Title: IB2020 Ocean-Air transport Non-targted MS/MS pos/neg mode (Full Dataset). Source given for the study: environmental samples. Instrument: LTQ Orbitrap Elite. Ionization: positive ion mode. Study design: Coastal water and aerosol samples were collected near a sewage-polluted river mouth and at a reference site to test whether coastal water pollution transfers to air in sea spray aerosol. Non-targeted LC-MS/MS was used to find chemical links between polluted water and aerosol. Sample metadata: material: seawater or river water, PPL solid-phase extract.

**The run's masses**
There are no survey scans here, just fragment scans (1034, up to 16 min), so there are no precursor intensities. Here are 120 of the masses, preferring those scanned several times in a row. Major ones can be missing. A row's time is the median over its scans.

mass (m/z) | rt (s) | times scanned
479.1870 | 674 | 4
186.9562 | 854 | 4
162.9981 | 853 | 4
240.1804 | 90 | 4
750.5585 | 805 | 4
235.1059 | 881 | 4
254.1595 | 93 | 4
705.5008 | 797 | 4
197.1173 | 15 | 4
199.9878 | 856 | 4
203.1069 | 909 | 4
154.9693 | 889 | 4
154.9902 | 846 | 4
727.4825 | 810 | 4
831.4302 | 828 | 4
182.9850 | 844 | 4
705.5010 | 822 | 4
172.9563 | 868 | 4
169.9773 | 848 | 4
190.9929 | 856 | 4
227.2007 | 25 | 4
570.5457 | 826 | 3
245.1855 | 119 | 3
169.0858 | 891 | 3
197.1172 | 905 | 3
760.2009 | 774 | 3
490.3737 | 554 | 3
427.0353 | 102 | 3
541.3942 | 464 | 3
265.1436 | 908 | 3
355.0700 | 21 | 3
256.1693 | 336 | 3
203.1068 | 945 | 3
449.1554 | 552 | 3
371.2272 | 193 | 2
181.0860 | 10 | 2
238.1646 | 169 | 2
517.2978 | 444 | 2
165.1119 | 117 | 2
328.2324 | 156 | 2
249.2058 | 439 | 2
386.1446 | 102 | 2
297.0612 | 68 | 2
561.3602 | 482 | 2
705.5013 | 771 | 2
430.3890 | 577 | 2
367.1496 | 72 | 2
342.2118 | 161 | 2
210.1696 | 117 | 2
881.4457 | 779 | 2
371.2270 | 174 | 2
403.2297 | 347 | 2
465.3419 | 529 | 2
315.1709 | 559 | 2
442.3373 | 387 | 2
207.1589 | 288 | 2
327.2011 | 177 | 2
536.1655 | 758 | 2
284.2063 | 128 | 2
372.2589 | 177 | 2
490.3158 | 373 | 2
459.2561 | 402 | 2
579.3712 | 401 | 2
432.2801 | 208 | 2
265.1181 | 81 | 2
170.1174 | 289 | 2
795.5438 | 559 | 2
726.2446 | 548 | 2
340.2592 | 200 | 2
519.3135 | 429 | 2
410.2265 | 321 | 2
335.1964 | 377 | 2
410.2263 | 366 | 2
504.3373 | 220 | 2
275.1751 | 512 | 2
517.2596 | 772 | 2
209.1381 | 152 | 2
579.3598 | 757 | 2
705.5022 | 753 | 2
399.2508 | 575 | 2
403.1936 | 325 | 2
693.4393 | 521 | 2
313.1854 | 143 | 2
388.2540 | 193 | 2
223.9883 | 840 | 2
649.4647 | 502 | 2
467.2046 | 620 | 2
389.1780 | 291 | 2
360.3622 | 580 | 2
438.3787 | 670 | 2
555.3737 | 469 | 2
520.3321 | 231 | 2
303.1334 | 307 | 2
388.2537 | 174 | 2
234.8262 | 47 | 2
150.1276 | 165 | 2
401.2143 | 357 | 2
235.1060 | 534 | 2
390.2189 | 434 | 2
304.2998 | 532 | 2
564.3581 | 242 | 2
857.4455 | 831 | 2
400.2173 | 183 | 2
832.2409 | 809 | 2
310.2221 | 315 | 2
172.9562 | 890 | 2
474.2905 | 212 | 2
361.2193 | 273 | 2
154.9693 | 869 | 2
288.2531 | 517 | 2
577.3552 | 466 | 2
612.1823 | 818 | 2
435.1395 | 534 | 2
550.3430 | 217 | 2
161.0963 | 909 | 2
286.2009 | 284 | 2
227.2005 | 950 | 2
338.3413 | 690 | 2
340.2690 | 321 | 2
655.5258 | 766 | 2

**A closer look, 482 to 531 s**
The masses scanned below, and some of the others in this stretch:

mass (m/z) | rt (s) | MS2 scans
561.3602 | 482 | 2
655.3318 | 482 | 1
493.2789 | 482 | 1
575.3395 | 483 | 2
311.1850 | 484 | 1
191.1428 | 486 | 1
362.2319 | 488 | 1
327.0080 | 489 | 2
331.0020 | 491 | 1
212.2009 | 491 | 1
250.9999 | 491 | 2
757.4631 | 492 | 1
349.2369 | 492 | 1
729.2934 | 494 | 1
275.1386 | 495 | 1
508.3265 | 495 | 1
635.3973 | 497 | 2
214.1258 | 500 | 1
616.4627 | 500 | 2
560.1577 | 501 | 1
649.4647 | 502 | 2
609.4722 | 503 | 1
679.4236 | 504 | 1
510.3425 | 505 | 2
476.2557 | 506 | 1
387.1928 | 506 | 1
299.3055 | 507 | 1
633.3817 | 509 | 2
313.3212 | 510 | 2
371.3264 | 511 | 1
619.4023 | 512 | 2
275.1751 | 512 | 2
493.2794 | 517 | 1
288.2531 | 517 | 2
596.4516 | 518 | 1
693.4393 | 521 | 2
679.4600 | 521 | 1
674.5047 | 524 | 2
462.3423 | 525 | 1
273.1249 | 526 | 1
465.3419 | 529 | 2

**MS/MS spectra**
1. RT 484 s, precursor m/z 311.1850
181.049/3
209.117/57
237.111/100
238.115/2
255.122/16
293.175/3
C17H27O5+; most likely C17H26O5 as [M+H]+. No structure assigned.
Peaks:
209.117 C12H17O3+ (C5H10O2 lost)
237.111 C13H17O4+ (C4H10O lost)
255.122 C13H19O5+ (C4H8 lost)

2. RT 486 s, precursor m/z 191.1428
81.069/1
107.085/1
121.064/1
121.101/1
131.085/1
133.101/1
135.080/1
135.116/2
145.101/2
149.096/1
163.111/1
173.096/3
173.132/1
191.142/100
Composition C13H19O+; not identified further.
Peaks:
81.069 C6H9+ (C7H10O lost)
107.085 C8H11+ (C5H8O lost)
121.064 C8H9O+ (C5H10 lost)
121.101 C9H13+ (C4H6O lost)
131.085 C10H11+ (C3H8O lost)
133.101 C10H13+ (C3H6O lost)
135.080 C9H11O+ (C4H8 lost)
135.116 C10H15+ (C3H4O lost)
145.101 C11H13+ (C2H6O lost)
149.096 C10H13O+ (C3H6 lost)
163.111 C11H15O+ (C2H4 lost)
173.132 C13H17+ (H2O lost)
191.142 precursor

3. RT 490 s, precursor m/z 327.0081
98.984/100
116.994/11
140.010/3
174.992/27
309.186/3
Ion formula probably C9H19Cl3O4P+.

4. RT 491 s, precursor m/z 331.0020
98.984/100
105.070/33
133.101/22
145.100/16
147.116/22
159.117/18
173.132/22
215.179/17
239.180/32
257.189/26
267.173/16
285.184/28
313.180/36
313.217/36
Small ions: 105.070 C8H9+. Formula: undetermined. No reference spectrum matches.

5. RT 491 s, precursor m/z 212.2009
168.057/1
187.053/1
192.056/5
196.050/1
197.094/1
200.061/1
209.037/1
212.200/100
Ion formula probably C13H26NO+. This scan alone may not settle the call.

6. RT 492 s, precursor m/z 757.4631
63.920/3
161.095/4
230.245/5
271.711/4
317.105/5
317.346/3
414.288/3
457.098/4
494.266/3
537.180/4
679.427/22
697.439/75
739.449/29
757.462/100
Ion formula probably C42H65N2O10+.
Peaks:
161.095 C11H13O+
317.105 C23H13N2+
697.439 C40H61N2O8+ (C2H4O2 lost)
739.449 C42H63N2O9+ (H2O lost)
757.462 precursor
Structure candidates for C42H64N2O10 [M+H]+, most likely first:
CNCCNCC1(O)C2OC(=O)C=C2C2C(CC3(O)C2(C)CCC2C3(O)CC3CC(C(C)C4CCCC4)CCC4C(O)CCC2(C=O)C34OC(C)=O)C1O (in silico), p=5%
CNCCNCC1(O)C2OC(=O)C=C2C2C(CC3(OC(C)=O)C2(C)CCC2C3(O)CC3CC(C(C)C4CCCC4)CCC4C(O)CCC2(C=O)C34O)C1O (in silico), p=3%
CNCCNCC1(O)C2OC(=O)C=C2C2C(CC3(O)C2(C)CCC2C3(O)CC3CC(C(C)C4CCCC4)CCC4C(OC(C)=O)CCC2(C=O)C34O)C1O (in silico), p=3%
none of these, p=89%

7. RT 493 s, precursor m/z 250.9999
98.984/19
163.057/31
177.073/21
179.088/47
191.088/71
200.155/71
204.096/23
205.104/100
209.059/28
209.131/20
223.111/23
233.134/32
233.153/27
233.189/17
Ion formula probably C6H14Cl2O4P+. This scan alone may not settle the call.

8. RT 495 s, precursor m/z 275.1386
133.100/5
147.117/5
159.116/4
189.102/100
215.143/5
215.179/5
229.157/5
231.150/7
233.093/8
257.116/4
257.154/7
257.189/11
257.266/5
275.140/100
Candidate ion formulas, none certain: C15H19N2O3+ 0.43. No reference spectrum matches.

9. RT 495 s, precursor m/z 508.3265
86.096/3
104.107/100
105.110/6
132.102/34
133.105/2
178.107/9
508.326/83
[M+H]+ of C28H45NO7; probably CCC=CCC=CCC=CCC=CCC=CCC(=O)OCC(O)COC(OCC[N+](C)(C)C)C(=O)[O-] or a near isomer.
Peaks:
104.107 C5H14NO+
132.102 C6H14NO2+
178.107 C7H16NO4+
508.326 precursor

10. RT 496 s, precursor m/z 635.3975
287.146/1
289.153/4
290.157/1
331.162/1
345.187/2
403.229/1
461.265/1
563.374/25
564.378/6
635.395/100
Ion formula probably C30H60NaO12+.
Peaks:
287.146 C12H24NaO6+
345.187 C15H30NaO7+
563.374 C27H56NaO10+ (C3H4O2 lost)
635.395 precursor
Structure candidates for C30H60O12 [M+Na]+, most likely first:
CCCCCCCCCOCCOCCOCCOCCOCCOCCOCCOCCOCCOCCC(=O)O (in silico), p=15%
none of these, p=85%

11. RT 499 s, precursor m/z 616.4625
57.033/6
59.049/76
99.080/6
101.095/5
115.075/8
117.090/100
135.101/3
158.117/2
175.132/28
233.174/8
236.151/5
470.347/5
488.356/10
Likely PPG (10), CC(O)COC(C)COC(C)COC(C)COC(C)COC(C)COC(C)COC(C)COC(C)COC(C)CO (C30H62O11, [M+NH4]+).
Peaks:
57.033 C3H5O+
59.049 C3H7O+
99.080 C6H11O+
101.095 C6H13O+
115.075 C6H11O2+
117.090 C6H13O2+
175.132 C9H19O3+
233.174 C12H25O4+
Structure candidates for C30H62O11 [M+NH4]+, most likely first:
PPG (10), CC(O)COC(C)COC(C)COC(C)COC(C)COC(C)COC(C)COC(C)COC(C)COC(C)CO, p=80%
CC(O)COC(C)COC(C)COC(C)COC(C)COCC(C)OCC(C)OCC(C)OCC(C)OCC(C)O, p=6%
none of these, p=14%

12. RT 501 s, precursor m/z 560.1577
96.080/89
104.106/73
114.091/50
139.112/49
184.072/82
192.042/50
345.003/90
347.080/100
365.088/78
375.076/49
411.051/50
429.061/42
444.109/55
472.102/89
Small ions: 114.091 C6H12NO+, 104.106 C5H14NO+, 96.080 C6H10N+. Formula: undetermined. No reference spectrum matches.

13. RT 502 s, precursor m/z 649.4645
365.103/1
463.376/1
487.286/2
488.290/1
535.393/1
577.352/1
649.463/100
Ion formula probably C36H66NaO8+. Another ion of the same compound would help confirm this.

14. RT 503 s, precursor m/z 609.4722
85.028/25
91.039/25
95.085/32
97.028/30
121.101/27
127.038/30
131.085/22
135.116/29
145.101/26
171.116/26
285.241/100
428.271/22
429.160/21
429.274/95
Ion formula probably C36H65O7+. Another ion of the same compound would help confirm this.
Peaks:
85.028 C4H5O2+
91.039 C3H7O3+
95.085 C7H11+
97.028 C5H5O2+
121.101 C9H13+
127.038 C6H7O3+
131.085 C10H11+
135.116 C10H15+
145.101 C11H13+
171.116 C13H15+
285.241 C17H33O3+

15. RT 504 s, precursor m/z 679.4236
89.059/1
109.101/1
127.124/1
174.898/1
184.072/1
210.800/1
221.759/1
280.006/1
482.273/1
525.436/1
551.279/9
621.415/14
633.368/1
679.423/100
Small ions: 109.101 C8H13+, 89.059 C4H9O2+. Formula: undetermined. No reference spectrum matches.

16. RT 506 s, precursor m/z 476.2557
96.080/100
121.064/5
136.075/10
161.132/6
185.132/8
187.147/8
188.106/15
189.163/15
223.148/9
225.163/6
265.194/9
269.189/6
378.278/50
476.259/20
Losses from the precursor: H3PO4 to 378.278. Candidate ion formulas, none certain: C26H39NO5P+ 0.59. If right, neutral C26H38NO5P, [M+H]+. Assuming C26H39NO5P+: assigned ions: 378.278 C26H36NO+, 269.189 C19H25O+, 265.194 C20H25+, 225.163 C17H21+, 223.148 C17H19+, 189.163 C14H21+, 188.106 C12H14NO+, 187.147 C14H19+, 185.132 C14H17+, 161.132 C12H17+, 136.075 C8H10NO+, 121.064 C8H9O+, 96.080 C6H10N+. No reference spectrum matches.

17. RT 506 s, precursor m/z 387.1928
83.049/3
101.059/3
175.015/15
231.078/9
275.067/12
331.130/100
Ion formula probably C21H27N2O5+. This scan alone may not settle the call.

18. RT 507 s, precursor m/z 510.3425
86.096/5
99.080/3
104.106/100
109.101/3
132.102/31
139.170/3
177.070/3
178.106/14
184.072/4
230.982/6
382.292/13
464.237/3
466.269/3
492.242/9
Small ions: 132.102 C6H14NO2+, 104.106 C5H14NO+, 86.096 C5H12N+. Formula: undetermined. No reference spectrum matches.

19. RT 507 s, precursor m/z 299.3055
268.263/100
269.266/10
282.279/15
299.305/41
Tentatively N-[3-(methylamino)propyl]tetradecanamide, CCCCCCCCCCCCCC(=O)NCCCNC or a related isomer (C18H38N2O, [M+H]+).
Peaks:
268.263 C17H34NO+ (CH5N lost)
282.279 C18H36NO+ (NH3 lost)
299.305 precursor

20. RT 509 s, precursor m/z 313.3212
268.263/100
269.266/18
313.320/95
[M+H]+ of C19H40N2O; probably N-[3-(dimethylamino)propyl]tetradecanamide, CCCCCCCCCCCCCC(=O)NCCCN(C)C or a near isomer.
Peaks:
268.263 C17H34NO+ (C2H7N lost)
313.320 precursor

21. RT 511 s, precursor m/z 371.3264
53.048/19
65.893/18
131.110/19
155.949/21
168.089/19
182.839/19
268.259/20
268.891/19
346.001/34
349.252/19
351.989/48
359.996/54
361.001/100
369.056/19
Composition C21H43N2O3+; not identified further. This scan alone may not settle the call.

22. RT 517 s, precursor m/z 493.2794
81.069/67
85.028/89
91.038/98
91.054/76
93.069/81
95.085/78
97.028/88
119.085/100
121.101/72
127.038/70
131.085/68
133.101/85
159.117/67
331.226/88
Losses from the precursor: C6H10O5 to 331.226. Candidate ion formulas, none certain: C27H41O8+ 0.85. Assuming C27H41O8+: assigned product ions: 331.226 C21H31O3+, 159.117 C12H15+, 133.101 C10H13+, 131.085 C10H11+, 127.038 C6H7O3+, 121.101 C9H13+, 119.085 C9H11+, 97.028 C5H5O2+, 95.085 C7H11+, 93.069 C7H9+, 91.054 C7H7+, 91.038 C3H7O3+, 85.028 C4H5O2+, 81.069 C6H9+. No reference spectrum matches.

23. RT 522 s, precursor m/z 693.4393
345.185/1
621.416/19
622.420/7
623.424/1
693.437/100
C33H66NaO13+; most likely C33H66O13 as [M+Na]+. No structure assigned. Another ion of the same compound would help confirm this.

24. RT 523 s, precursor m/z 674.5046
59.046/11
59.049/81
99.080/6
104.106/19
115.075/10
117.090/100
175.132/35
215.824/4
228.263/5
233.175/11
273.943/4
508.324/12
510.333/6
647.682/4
Likely PPG (11), CC(O)COC(C)COC(C)COC(C)COC(C)COC(C)COC(C)COC(C)COC(C)COC(C)COC(C)CO (C33H68O12, [M+NH4]+). Likely class: Organooxygen compounds.
Peaks:
59.049 C3H7O+
99.080 C6H11O+
115.075 C6H11O2+
117.090 C6H13O2+
175.132 C9H19O3+
Structure candidates for C33H68O12 [M+NH4]+, most likely first:
PPG (11), CC(O)COC(C)COC(C)COC(C)COC(C)COC(C)COC(C)COC(C)COC(C)COC(C)COC(C)CO, p=86%
none of these, p=14%

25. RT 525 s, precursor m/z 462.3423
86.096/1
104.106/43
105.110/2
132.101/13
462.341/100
Tentatively LDGCC 14:0, CCCCCCCCCCCCCC(=O)OCC(O)COC(OCC[N+](C)(C)C)C(=O)[O-] or a related isomer (C24H47NO7, [M+H]+).
Peaks:
104.106 C5H14NO+
132.101 C6H14NO2+
462.341 precursor

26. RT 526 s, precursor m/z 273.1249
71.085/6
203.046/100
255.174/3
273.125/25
Ion formula probably C15H22KO2+. Another ion of the same compound would help confirm this.
Peaks:
71.085 C5H11+
203.046 C10H12KO2+ (C5H10 lost)
273.125 precursor

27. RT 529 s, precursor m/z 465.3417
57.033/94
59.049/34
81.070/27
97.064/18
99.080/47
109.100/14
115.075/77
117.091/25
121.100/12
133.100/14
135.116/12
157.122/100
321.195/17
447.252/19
C24H49O8+; most likely C24H48O8 as [M+H]+. No structure assigned.
Peaks:
57.033 C3H5O+
59.049 C3H7O+
81.070 C6H9+
97.064 C6H9O+
99.080 C6H11O+
109.100 C8H13+
115.075 C6H11O2+
117.091 C6H13O2+
121.100 C9H13+
133.100 C10H13+
135.116 C10H15+
157.122 C9H17O2+

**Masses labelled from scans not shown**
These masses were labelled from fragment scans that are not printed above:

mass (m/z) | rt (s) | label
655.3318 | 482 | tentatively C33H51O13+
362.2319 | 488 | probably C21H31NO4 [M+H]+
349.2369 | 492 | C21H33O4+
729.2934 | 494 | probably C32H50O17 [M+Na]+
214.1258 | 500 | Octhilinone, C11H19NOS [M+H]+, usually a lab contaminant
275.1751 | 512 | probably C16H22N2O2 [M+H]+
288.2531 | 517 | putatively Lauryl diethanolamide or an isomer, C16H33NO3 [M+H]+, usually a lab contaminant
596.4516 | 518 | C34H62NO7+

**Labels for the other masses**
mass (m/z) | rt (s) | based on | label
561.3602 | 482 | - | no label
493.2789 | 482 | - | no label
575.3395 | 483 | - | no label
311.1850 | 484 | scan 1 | probably C17H26O5 [M+H]+
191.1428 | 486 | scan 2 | C13H19O+
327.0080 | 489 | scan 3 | tentatively C9H19Cl3O4P+
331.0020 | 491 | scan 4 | no label
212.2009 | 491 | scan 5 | tentatively C13H26NO+
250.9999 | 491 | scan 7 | tentatively C6H14Cl2O4P+
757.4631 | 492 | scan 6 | tentatively C42H65N2O10+
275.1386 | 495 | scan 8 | no label
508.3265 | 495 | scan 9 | likely CCC=CCC=CCC=CCC=CCC=CCC(=O)OCC(O)COC(OCC[N+](C)(C)C)C(=O)[O-] or an isomer, C28H45NO7 [M+H]+
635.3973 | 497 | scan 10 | tentatively C30H60NaO12+
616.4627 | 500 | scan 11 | likely PPG (10), C30H62O11 [M+NH4]+, usually a lab contaminant
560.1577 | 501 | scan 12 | no label
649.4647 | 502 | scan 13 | tentatively C36H66NaO8+
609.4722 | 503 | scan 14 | tentatively C36H65O7+
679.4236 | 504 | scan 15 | no label
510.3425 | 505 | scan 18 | no label
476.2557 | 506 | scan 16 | no label
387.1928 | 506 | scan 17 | tentatively C21H27N2O5+
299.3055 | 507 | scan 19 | tentatively N-[3-(methylamino)propyl]tetradecanamide or an isomer, C18H38N2O [M+H]+, usually a lab contaminant
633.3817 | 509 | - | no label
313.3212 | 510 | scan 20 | likely N-[3-(dimethylamino)propyl]tetradecanamide or an isomer, C19H40N2O [M+H]+, usually a lab contaminant
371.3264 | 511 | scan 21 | probably C21H43N2O3+
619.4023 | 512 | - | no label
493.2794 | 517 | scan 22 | no label
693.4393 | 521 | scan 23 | probably C33H66O13 [M+Na]+
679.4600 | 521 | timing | probably [M+Na]+ of the molecule that gives 674.5047 (likely PPG (11)), usually a lab contaminant
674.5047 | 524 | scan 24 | likely PPG (11), C33H68O12 [M+NH4]+, usually a lab contaminant
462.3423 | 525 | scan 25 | tentatively LDGCC 14:0 or an isomer, C24H47NO7 [M+H]+
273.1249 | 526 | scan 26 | tentatively C15H22KO2+
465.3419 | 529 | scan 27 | probably C24H48O8 [M+H]+

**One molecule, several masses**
- At 524 s, 2 masses probably come from one molecule, likely PPG (11) (C33H68O12), usually a lab contaminant: 674.5047 [M+NH4]+ and 679.4600 [M+Na]+.